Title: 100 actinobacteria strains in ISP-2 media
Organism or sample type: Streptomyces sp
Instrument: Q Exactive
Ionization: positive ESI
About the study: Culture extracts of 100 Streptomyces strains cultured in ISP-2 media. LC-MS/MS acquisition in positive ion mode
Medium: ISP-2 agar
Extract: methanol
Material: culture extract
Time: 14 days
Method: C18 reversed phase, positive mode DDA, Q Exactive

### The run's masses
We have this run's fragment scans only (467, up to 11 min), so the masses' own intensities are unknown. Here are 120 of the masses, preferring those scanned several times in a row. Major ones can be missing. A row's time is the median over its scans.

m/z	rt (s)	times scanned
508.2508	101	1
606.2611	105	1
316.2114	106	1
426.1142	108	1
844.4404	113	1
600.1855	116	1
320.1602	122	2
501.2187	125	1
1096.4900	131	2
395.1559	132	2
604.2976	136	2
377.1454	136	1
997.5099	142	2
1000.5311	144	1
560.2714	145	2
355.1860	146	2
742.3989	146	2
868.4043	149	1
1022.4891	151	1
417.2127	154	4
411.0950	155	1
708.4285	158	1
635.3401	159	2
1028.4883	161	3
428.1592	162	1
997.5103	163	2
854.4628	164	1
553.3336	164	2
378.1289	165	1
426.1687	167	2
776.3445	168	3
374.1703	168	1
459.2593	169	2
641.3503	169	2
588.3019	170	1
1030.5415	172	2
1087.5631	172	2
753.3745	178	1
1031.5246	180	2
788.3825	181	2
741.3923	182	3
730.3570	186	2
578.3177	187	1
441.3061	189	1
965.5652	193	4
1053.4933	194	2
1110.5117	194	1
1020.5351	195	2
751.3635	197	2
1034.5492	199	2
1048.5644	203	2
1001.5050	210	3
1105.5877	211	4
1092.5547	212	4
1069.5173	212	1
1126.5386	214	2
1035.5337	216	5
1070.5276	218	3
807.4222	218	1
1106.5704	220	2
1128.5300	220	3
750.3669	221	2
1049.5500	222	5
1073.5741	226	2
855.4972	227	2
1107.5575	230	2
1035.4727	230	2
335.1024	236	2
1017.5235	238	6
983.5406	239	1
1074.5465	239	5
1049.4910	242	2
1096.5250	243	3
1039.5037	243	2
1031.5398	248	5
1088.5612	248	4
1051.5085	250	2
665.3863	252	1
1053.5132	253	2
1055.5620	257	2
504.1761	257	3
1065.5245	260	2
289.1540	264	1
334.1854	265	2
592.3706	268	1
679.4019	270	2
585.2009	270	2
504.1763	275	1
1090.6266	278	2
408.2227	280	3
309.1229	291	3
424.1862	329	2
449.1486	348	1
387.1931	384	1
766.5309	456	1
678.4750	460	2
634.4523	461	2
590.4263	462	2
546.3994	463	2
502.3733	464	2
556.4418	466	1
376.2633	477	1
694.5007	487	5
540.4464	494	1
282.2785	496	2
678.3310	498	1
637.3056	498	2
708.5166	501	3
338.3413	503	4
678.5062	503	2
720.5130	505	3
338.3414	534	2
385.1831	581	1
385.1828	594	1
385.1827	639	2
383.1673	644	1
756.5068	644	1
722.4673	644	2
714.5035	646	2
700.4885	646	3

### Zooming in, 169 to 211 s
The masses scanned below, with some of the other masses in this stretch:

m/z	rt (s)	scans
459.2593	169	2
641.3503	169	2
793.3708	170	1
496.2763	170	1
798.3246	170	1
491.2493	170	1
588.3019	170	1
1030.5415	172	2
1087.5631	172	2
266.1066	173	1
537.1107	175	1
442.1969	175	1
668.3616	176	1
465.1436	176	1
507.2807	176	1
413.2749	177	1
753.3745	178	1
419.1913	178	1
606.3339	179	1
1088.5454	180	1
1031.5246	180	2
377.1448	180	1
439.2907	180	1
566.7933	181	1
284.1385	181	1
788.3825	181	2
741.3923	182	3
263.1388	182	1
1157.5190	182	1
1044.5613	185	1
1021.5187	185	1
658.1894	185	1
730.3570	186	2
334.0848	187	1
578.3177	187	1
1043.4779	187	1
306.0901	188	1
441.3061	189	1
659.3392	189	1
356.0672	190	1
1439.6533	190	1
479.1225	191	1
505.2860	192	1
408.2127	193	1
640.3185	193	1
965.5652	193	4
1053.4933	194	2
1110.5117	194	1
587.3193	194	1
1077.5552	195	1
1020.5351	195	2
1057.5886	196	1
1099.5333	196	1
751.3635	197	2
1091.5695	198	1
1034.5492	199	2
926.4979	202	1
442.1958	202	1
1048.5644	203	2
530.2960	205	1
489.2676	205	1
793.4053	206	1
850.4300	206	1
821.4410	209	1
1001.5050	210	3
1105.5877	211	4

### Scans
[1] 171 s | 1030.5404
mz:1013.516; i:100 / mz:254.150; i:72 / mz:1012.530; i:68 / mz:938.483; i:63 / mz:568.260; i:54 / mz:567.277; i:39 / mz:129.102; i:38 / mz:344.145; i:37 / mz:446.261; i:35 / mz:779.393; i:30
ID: Mass differences fit NH3 to 1013.516, H2O to 1012.530. Formula: undetermined. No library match.

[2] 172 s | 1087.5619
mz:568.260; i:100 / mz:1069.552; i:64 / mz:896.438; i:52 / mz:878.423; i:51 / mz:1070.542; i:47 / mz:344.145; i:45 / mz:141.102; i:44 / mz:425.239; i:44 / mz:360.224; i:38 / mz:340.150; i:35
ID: Mass differences fit H2O to 1069.552. Formula: undetermined. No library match.

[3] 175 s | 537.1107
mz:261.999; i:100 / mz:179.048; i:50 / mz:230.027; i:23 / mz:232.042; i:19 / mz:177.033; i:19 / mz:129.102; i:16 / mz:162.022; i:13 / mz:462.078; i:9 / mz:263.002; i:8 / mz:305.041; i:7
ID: Tentative formulas, best first: C21H21N4O13+, score 0.14. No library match.

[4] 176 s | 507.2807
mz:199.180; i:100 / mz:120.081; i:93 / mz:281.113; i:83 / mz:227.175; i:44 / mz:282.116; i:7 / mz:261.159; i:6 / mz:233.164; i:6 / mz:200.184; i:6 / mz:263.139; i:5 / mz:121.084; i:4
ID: Low-mass fragments fit 120.081 C8H10N+. Possible markers: 120.081 (phenylalanine immonium). Tentative formulas, best first: C25H39N4O7+, score 0.12. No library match.

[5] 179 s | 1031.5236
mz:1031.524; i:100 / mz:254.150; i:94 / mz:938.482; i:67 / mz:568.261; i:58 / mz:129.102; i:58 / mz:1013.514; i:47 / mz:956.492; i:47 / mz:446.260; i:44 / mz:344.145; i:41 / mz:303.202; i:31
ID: Mass differences fit H2O to 1013.514, C2H5NO2 to 956.492. Formula: undetermined. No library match.

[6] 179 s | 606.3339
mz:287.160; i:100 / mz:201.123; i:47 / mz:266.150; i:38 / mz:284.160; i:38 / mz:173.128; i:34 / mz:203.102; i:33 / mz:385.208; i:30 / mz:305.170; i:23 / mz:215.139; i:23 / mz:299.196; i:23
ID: Formula: undetermined. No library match.

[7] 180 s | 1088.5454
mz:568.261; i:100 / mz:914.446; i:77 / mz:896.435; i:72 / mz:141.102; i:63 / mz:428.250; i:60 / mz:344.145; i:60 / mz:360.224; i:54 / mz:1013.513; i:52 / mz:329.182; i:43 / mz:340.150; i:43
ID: Mass differences fit C2H5NO2 to 1013.513. Formula: undetermined. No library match.

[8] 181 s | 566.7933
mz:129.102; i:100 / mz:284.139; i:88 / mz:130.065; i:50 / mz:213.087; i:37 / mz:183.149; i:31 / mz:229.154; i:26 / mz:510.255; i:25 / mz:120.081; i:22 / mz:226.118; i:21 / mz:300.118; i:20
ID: Low-mass fragments fit 130.065 C9H8N+, 120.081 C8H10N+. Possible markers: 130.065 (indole methylene), 120.081 (phenylalanine immonium). Formula: undetermined. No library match.

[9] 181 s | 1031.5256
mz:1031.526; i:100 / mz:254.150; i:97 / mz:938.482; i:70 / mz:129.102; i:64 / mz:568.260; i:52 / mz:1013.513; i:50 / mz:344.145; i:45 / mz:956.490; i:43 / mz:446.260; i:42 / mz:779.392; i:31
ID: Mass differences fit H2O to 1013.513, C2H5NO2 to 956.490. Formula: undetermined. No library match.

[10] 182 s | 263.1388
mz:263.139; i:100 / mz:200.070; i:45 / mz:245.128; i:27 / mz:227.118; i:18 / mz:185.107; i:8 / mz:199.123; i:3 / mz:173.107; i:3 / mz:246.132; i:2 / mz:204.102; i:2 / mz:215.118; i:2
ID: Tentative composition C14H19N2O3+.
Peak assignments:
  m/z 173.107 C11H13N2+
  m/z 185.107 C12H13N2+
  m/z 199.123 C13H15N2+
  m/z 200.070 C12H10NO2+
  m/z 204.102 C12H14NO2+
  m/z 227.118 C14H15N2O+
  m/z 245.128 C14H17N2O2+
  m/z 263.139 C14H19N2O3+ (precursor)

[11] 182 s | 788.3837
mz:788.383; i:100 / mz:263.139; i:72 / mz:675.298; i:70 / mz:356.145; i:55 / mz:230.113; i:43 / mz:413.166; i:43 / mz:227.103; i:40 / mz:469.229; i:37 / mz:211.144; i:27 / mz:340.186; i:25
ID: C37H54N7O12+; most likely C37H53N7O12 as [M+H]+. No structure assigned.
Peak assignments:
  m/z 211.144 C11H19N2O2+
  m/z 227.103 C10H15N2O4+
  m/z 230.113 C9H16N3O4+
  m/z 263.139 C14H19N2O3+
  m/z 675.298 C31H43N6O11+
  m/z 788.383 C37H54N7O12+ (precursor)
Ranked candidates for C37H53N7O12 [M+H]+:
  0.13 CCC(C)C(N)C(=O)N1CCCC1C(=O)NC(CCC(=O)O)C(=O)NC(CCC(=O)O)C(=O)NCC(=O)N1CCCC1C(=O)NC(Cc1ccccc1)C(=O)O (in silico)
  0.87 other

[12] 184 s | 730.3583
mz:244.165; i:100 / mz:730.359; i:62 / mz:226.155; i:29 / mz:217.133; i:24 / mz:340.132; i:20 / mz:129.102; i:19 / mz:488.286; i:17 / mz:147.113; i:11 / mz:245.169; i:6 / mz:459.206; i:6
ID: C35H52N7O8S+; most likely C35H51N7O8S as [M+H]+. No structure assigned.
Peak assignments:
  m/z 129.102 C6H13N2O+
  m/z 147.113 C6H15N2O2+
  m/z 217.133 C13H17N2O+
  m/z 226.155 C11H20N3O2+
  m/z 244.165 C11H22N3O3+
  m/z 730.359 C35H52N7O8S+ (precursor)
Ranked candidates for C35H51N7O8S [M+H]+:
  0.23 CSCCC(NC(=O)C1CCC(=O)N1)C(=O)N1CCCC1C(=O)NC(Cc1ccccc1)C(=O)N1CCCC1C(=O)NC(CCCCN)C(=O)O (in silico)
  0.77 other

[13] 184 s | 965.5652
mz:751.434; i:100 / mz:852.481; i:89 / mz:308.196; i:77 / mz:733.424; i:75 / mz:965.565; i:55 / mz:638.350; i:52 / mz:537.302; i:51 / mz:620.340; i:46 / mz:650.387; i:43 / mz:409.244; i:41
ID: Tentatively CCC(C)C(N)C(=O)N1CCCC1C(=O)N1CCCC1C(=O)NC(CC(C)C)C(=O)NC(C(=O)NC(CCC(N)=O)C(=O)NC(C(=O)N1CCCC1C(=O)NC(C(=O)O)C(C)C)C(C)O)C(C)O or a related isomer (C45H76N10O13, [M+H]+). Class: Polypeptides.
Peak assignments:
  m/z 308.196 C16H26N3O3+
  m/z 852.481 C39H66N9O12+
  m/z 965.565 C45H77N10O13+ (precursor)

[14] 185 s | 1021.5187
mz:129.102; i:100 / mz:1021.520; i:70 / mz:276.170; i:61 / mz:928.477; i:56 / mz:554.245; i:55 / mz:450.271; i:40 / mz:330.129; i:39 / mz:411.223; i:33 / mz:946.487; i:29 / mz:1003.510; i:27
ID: Mass differences fit H2O to 1003.510, C2H5NO2 to 946.487. Formula: undetermined. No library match.

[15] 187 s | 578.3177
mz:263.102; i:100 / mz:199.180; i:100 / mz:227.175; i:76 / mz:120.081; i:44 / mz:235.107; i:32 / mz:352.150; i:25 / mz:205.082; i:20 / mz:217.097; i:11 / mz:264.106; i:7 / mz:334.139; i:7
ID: C28H44N5O8+; most likely C28H43N5O8 as [M+H]+. No structure assigned.
Peak assignments:
  m/z 120.081 C8H10N+
  m/z 199.180 C11H23N2O+
  m/z 205.082 C7H13N2O5+
  m/z 217.097 C12H13N2O2+
  m/z 227.175 C12H23N2O2+
  m/z 235.107 C12H15N2O3+
  m/z 263.102 C13H15N2O4+
  m/z 334.139 C16H20N3O5+
  m/z 352.150 C16H22N3O6+

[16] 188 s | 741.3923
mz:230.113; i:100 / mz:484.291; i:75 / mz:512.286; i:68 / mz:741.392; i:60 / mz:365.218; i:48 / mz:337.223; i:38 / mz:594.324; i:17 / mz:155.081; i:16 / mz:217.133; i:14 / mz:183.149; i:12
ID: C36H53N8O9+; most likely C36H52N8O9 as [M+H]+. No structure assigned.
Peak assignments:
  m/z 155.081 C7H11N2O2+
  m/z 183.149 C10H19N2O+
  m/z 217.133 C13H17N2O+
  m/z 230.113 C9H16N3O4+
  m/z 594.324 C27H44N7O8+
  m/z 741.392 C36H53N8O9+ (precursor)
Ranked candidates for C36H52N8O9 [M+H]+:
  0.47 CCC(C)C(NC(=O)C1CCCN1C(=O)CNC(=O)C1CCCN1C(=O)C(N)Cc1ccccc1)C(=O)N1CCCC1C(=O)NC(CC(N)=O)C(=O)O
  0.53 other

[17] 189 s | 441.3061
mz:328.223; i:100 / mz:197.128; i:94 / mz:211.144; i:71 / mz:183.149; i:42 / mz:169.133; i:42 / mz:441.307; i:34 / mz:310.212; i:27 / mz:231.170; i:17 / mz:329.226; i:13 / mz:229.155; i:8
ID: C22H41N4O5+; most likely C22H40N4O5 as [M+H]+. No structure assigned.
Peak assignments:
  m/z 169.133 C9H17N2O+
  m/z 183.149 C10H19N2O+
  m/z 197.128 C10H17N2O2+
  m/z 211.144 C11H19N2O2+
  m/z 229.155 C11H21N2O3+
  m/z 231.170 C11H23N2O3+
  m/z 310.212 C16H28N3O3+
  m/z 328.223 C16H30N3O4+
  m/z 441.307 C22H41N4O5+ (precursor)

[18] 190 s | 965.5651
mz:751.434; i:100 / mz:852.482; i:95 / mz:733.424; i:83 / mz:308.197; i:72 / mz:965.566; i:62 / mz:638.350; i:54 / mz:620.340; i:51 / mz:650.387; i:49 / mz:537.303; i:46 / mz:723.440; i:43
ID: Tentatively CCC(C)C(N)C(=O)N1CCCC1C(=O)N1CCCC1C(=O)NC(CC(C)C)C(=O)NC(C(=O)NC(CCC(N)=O)C(=O)NC(C(=O)N1CCCC1C(=O)NC(C(=O)O)C(C)C)C(C)O)C(C)O or a related isomer (C45H76N10O13, [M+H]+). Class: Polypeptides.
Peak assignments:
  m/z 308.197 C16H26N3O3+
  m/z 852.482 C39H66N9O12+
  m/z 965.566 C45H77N10O13+ (precursor)

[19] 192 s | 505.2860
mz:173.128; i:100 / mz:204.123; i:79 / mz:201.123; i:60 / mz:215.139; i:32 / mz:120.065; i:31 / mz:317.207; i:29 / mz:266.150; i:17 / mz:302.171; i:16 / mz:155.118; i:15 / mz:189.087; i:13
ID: Low-mass fragments fit 120.065 C4H10NO3+. Tentative formulas, best first: C22H41N4O9+, score 0.37. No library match.

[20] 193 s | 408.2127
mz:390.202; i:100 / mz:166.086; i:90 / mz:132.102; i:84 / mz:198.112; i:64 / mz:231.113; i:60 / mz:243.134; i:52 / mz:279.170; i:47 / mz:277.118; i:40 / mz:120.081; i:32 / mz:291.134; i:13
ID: C20H30N3O6+; most likely C20H29N3O6 as [M+H]+. No structure assigned. Class: Carboxylic acids and derivatives.
Peak assignments:
  m/z 120.081 C8H10N+
  m/z 132.102 C6H14NO2+
  m/z 166.086 C9H12NO2+
  m/z 198.112 C10H16NO3+
  m/z 231.113 C13H15N2O2+
  m/z 243.134 C11H19N2O4+
  m/z 277.118 C14H17N2O4+
  m/z 279.170 C15H23N2O3+
  m/z 291.134 C15H19N2O4+
  m/z 390.202 C20H28N3O5+
Ranked candidates for C20H29N3O6 [M+H]+:
  0.09 CC(C)CC(NC(=O)CCC(N)C(=O)NC(Cc1ccccc1)C(=O)O)C(=O)O (in silico)
  0.06 CCC(C)C(NC(=O)CCC(N)C(=O)O)C(=O)NC(Cc1ccccc1)C(=O)O
  0.85 other

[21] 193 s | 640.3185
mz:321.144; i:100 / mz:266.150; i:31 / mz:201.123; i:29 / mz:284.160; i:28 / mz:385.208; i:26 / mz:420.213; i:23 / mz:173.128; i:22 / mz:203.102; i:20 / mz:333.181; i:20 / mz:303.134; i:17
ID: Formula: undetermined. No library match.

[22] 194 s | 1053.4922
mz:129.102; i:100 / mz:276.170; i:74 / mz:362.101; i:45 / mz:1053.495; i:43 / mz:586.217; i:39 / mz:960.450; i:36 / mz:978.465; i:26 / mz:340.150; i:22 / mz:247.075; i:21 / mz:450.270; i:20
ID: Formula: undetermined. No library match.

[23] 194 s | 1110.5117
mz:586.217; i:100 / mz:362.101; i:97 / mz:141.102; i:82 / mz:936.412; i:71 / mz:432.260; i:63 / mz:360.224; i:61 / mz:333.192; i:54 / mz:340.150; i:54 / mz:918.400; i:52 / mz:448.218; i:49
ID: Formula: undetermined. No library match.

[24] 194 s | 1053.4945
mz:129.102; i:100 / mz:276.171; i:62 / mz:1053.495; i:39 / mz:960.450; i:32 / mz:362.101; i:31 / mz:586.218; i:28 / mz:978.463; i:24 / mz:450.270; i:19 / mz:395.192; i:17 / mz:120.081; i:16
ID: Mass differences fit C2H5NO2 to 978.463. Low-mass fragments fit 120.081 C8H10N+. Possible markers: 120.081 (phenylalanine immonium). Formula: undetermined. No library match.

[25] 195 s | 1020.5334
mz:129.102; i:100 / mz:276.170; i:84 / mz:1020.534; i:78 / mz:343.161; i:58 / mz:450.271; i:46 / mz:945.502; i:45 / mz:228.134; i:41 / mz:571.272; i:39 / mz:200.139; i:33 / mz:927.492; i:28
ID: Mass differences fit C2H5NO2 to 945.502. Formula: undetermined. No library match.

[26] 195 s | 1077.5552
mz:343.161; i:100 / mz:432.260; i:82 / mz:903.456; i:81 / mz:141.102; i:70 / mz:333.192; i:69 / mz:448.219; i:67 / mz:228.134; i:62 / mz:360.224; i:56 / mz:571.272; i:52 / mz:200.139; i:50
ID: Formula: undetermined. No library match.

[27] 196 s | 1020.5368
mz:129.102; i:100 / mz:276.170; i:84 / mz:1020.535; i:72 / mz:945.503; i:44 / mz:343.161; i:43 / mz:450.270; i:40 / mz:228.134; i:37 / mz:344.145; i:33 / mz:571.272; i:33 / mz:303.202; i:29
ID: Mass differences fit C2H5NO2 to 945.503. Formula: undetermined. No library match.

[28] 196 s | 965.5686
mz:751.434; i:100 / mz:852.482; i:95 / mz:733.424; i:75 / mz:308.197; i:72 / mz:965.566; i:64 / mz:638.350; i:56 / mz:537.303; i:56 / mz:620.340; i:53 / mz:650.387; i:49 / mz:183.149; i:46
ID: Tentatively CCC(C)C(N)C(=O)N1CCCC1C(=O)N1CCCC1C(=O)NC(CC(C)C)C(=O)NC(C(=O)NC(CCC(N)=O)C(=O)NC(C(=O)N1CCCC1C(=O)NC(C(=O)O)C(C)C)C(C)O)C(C)O or a related isomer (C45H76N10O13, [M+H]+). Class: Polypeptides.
Peak assignments:
  m/z 183.149 C10H19N2O+
  m/z 308.197 C16H26N3O3+
  m/z 852.482 C39H66N9O12+
  m/z 965.566 C45H77N10O13+ (precursor)

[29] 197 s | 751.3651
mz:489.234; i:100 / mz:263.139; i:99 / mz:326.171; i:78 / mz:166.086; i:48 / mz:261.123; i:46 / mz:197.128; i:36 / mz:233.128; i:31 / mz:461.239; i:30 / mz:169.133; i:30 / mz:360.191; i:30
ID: Likely CC(C)C(NC(=O)C1CCCN1C(=O)C(N)Cc1ccc(O)cc1)C(=O)NC(CCC(=O)O)C(=O)N1CCCC1C(=O)NC(Cc1ccccc1)C(=O)O or a close isomer (C38H50N6O10, [M+H]+).
Peak assignments:
  m/z 166.086 C9H12NO2+
  m/z 169.133 C9H17N2O+
  m/z 197.128 C10H17N2O2+
  m/z 233.128 C13H17N2O2+
  m/z 261.123 C14H17N2O3+
  m/z 263.139 C14H19N2O3+
  m/z 326.171 C15H24N3O5+
  m/z 360.191 C19H26N3O4+
  m/z 489.234 C24H33N4O7+

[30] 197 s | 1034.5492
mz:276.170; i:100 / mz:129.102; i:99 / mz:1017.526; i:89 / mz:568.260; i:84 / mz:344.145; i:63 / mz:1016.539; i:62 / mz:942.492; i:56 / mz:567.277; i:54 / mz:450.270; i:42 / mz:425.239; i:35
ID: Mass differences fit NH3 to 1017.526, H2O to 1016.539. Formula: undetermined. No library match.

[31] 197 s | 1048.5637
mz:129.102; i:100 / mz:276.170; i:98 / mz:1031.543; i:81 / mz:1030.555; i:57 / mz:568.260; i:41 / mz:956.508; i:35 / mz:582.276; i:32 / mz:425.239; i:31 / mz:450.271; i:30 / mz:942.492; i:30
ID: Mass differences fit H2O to 1030.555. Formula: undetermined. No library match.

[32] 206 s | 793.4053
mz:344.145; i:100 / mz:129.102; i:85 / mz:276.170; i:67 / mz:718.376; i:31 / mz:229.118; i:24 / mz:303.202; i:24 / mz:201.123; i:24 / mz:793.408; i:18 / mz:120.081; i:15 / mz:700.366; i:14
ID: Mass differences fit C2H5NO2 to 718.376. Low-mass fragments fit 120.081 C8H10N+. Formula: undetermined. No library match.

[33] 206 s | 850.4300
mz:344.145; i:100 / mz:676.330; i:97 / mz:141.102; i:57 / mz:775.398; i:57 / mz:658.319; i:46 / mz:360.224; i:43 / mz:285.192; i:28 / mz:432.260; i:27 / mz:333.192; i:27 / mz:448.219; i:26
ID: Mass differences fit C2H5NO2 to 775.398. Formula: undetermined. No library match.

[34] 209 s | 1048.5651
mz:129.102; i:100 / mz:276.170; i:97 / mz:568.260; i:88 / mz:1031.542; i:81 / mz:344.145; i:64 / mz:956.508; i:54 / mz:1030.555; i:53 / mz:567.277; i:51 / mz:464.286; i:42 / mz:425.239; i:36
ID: Mass differences fit NH3 to 1031.542, H2O to 1030.555. Formula: undetermined. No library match.

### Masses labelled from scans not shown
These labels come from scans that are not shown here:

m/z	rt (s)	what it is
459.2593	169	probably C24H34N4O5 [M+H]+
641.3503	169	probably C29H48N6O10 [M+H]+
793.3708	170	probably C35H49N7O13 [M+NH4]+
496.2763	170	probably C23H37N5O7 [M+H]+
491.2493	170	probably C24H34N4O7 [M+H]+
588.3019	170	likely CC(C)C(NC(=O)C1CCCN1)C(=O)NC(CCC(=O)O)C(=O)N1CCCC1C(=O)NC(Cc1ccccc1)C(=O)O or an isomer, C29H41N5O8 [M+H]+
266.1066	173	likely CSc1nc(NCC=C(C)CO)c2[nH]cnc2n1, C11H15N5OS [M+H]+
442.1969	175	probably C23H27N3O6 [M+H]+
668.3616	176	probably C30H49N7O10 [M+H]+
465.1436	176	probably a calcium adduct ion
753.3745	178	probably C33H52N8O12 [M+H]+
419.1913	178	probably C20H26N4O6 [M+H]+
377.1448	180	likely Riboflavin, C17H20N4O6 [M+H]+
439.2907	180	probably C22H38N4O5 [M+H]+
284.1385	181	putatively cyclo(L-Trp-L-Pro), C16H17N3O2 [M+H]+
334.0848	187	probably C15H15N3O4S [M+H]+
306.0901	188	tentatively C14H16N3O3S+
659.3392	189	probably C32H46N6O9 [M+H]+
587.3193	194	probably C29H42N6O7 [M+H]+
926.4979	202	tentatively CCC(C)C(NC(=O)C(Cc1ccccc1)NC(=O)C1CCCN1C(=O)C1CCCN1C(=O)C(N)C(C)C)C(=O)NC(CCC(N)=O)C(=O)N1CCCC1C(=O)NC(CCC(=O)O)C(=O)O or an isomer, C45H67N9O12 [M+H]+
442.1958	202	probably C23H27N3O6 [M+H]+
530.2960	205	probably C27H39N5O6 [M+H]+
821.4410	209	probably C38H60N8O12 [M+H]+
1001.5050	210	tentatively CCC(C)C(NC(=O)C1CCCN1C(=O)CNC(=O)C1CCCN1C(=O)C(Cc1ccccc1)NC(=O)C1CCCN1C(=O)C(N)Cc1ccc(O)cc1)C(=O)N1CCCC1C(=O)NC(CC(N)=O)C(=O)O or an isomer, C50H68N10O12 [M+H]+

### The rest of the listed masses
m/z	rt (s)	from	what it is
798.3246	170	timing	probably [M+Na]+ of the molecule that gives 793.3708 (C35H49N7O13)
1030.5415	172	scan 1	unlabelled
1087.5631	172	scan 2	unlabelled
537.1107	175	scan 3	unlabelled
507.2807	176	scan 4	unlabelled
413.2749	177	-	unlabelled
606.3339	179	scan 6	unlabelled
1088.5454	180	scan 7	unlabelled
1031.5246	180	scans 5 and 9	unlabelled
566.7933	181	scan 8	unlabelled
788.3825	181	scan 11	probably C37H53N7O12 [M+H]+
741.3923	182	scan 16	probably C36H52N8O9 [M+H]+
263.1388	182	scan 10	tentatively C14H19N2O3+
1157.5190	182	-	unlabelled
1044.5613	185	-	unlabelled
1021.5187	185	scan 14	unlabelled
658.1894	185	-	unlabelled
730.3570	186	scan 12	probably C35H51N7O8S [M+H]+
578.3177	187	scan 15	probably C28H43N5O8 [M+H]+
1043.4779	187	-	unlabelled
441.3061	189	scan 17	probably C22H40N4O5 [M+H]+
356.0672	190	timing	probably [M+Na]+ of the molecule that gives 334.0848 (C15H15N3O4S)
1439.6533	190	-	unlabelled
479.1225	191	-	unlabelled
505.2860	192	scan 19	unlabelled
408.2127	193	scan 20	probably C20H29N3O6 [M+H]+
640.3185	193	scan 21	unlabelled
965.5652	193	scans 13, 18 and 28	tentatively CCC(C)C(N)C(=O)N1CCCC1C(=O)N1CCCC1C(=O)NC(CC(C)C)C(=O)NC(C(=O)NC(CCC(N)=O)C(=O)NC(C(=O)N1CCCC1C(=O)NC(C(=O)O)C(C)C)C(C)O)C(C)O or an isomer, C45H76N10O13 [M+H]+
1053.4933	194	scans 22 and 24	unlabelled
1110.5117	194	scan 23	unlabelled
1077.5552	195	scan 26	unlabelled
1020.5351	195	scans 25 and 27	unlabelled
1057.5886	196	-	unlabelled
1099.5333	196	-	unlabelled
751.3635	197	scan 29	likely CC(C)C(NC(=O)C1CCCN1C(=O)C(N)Cc1ccc(O)cc1)C(=O)NC(CCC(=O)O)C(=O)N1CCCC1C(=O)NC(Cc1ccccc1)C(=O)O or an isomer, C38H50N6O10 [M+H]+
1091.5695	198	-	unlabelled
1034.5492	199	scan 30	unlabelled
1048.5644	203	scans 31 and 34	unlabelled
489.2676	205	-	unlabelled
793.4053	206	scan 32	unlabelled
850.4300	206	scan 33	unlabelled
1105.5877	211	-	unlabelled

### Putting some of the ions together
- At 170 s, 2 masses probably come from one molecule, C35H49N7O13: 793.3708 [M+NH4]+ and 798.3246 [M+Na]+.
- At 187 s, 2 masses probably come from one molecule, C15H15N3O4S: 334.0848 [M+H]+ and 356.0672 [M+Na]+.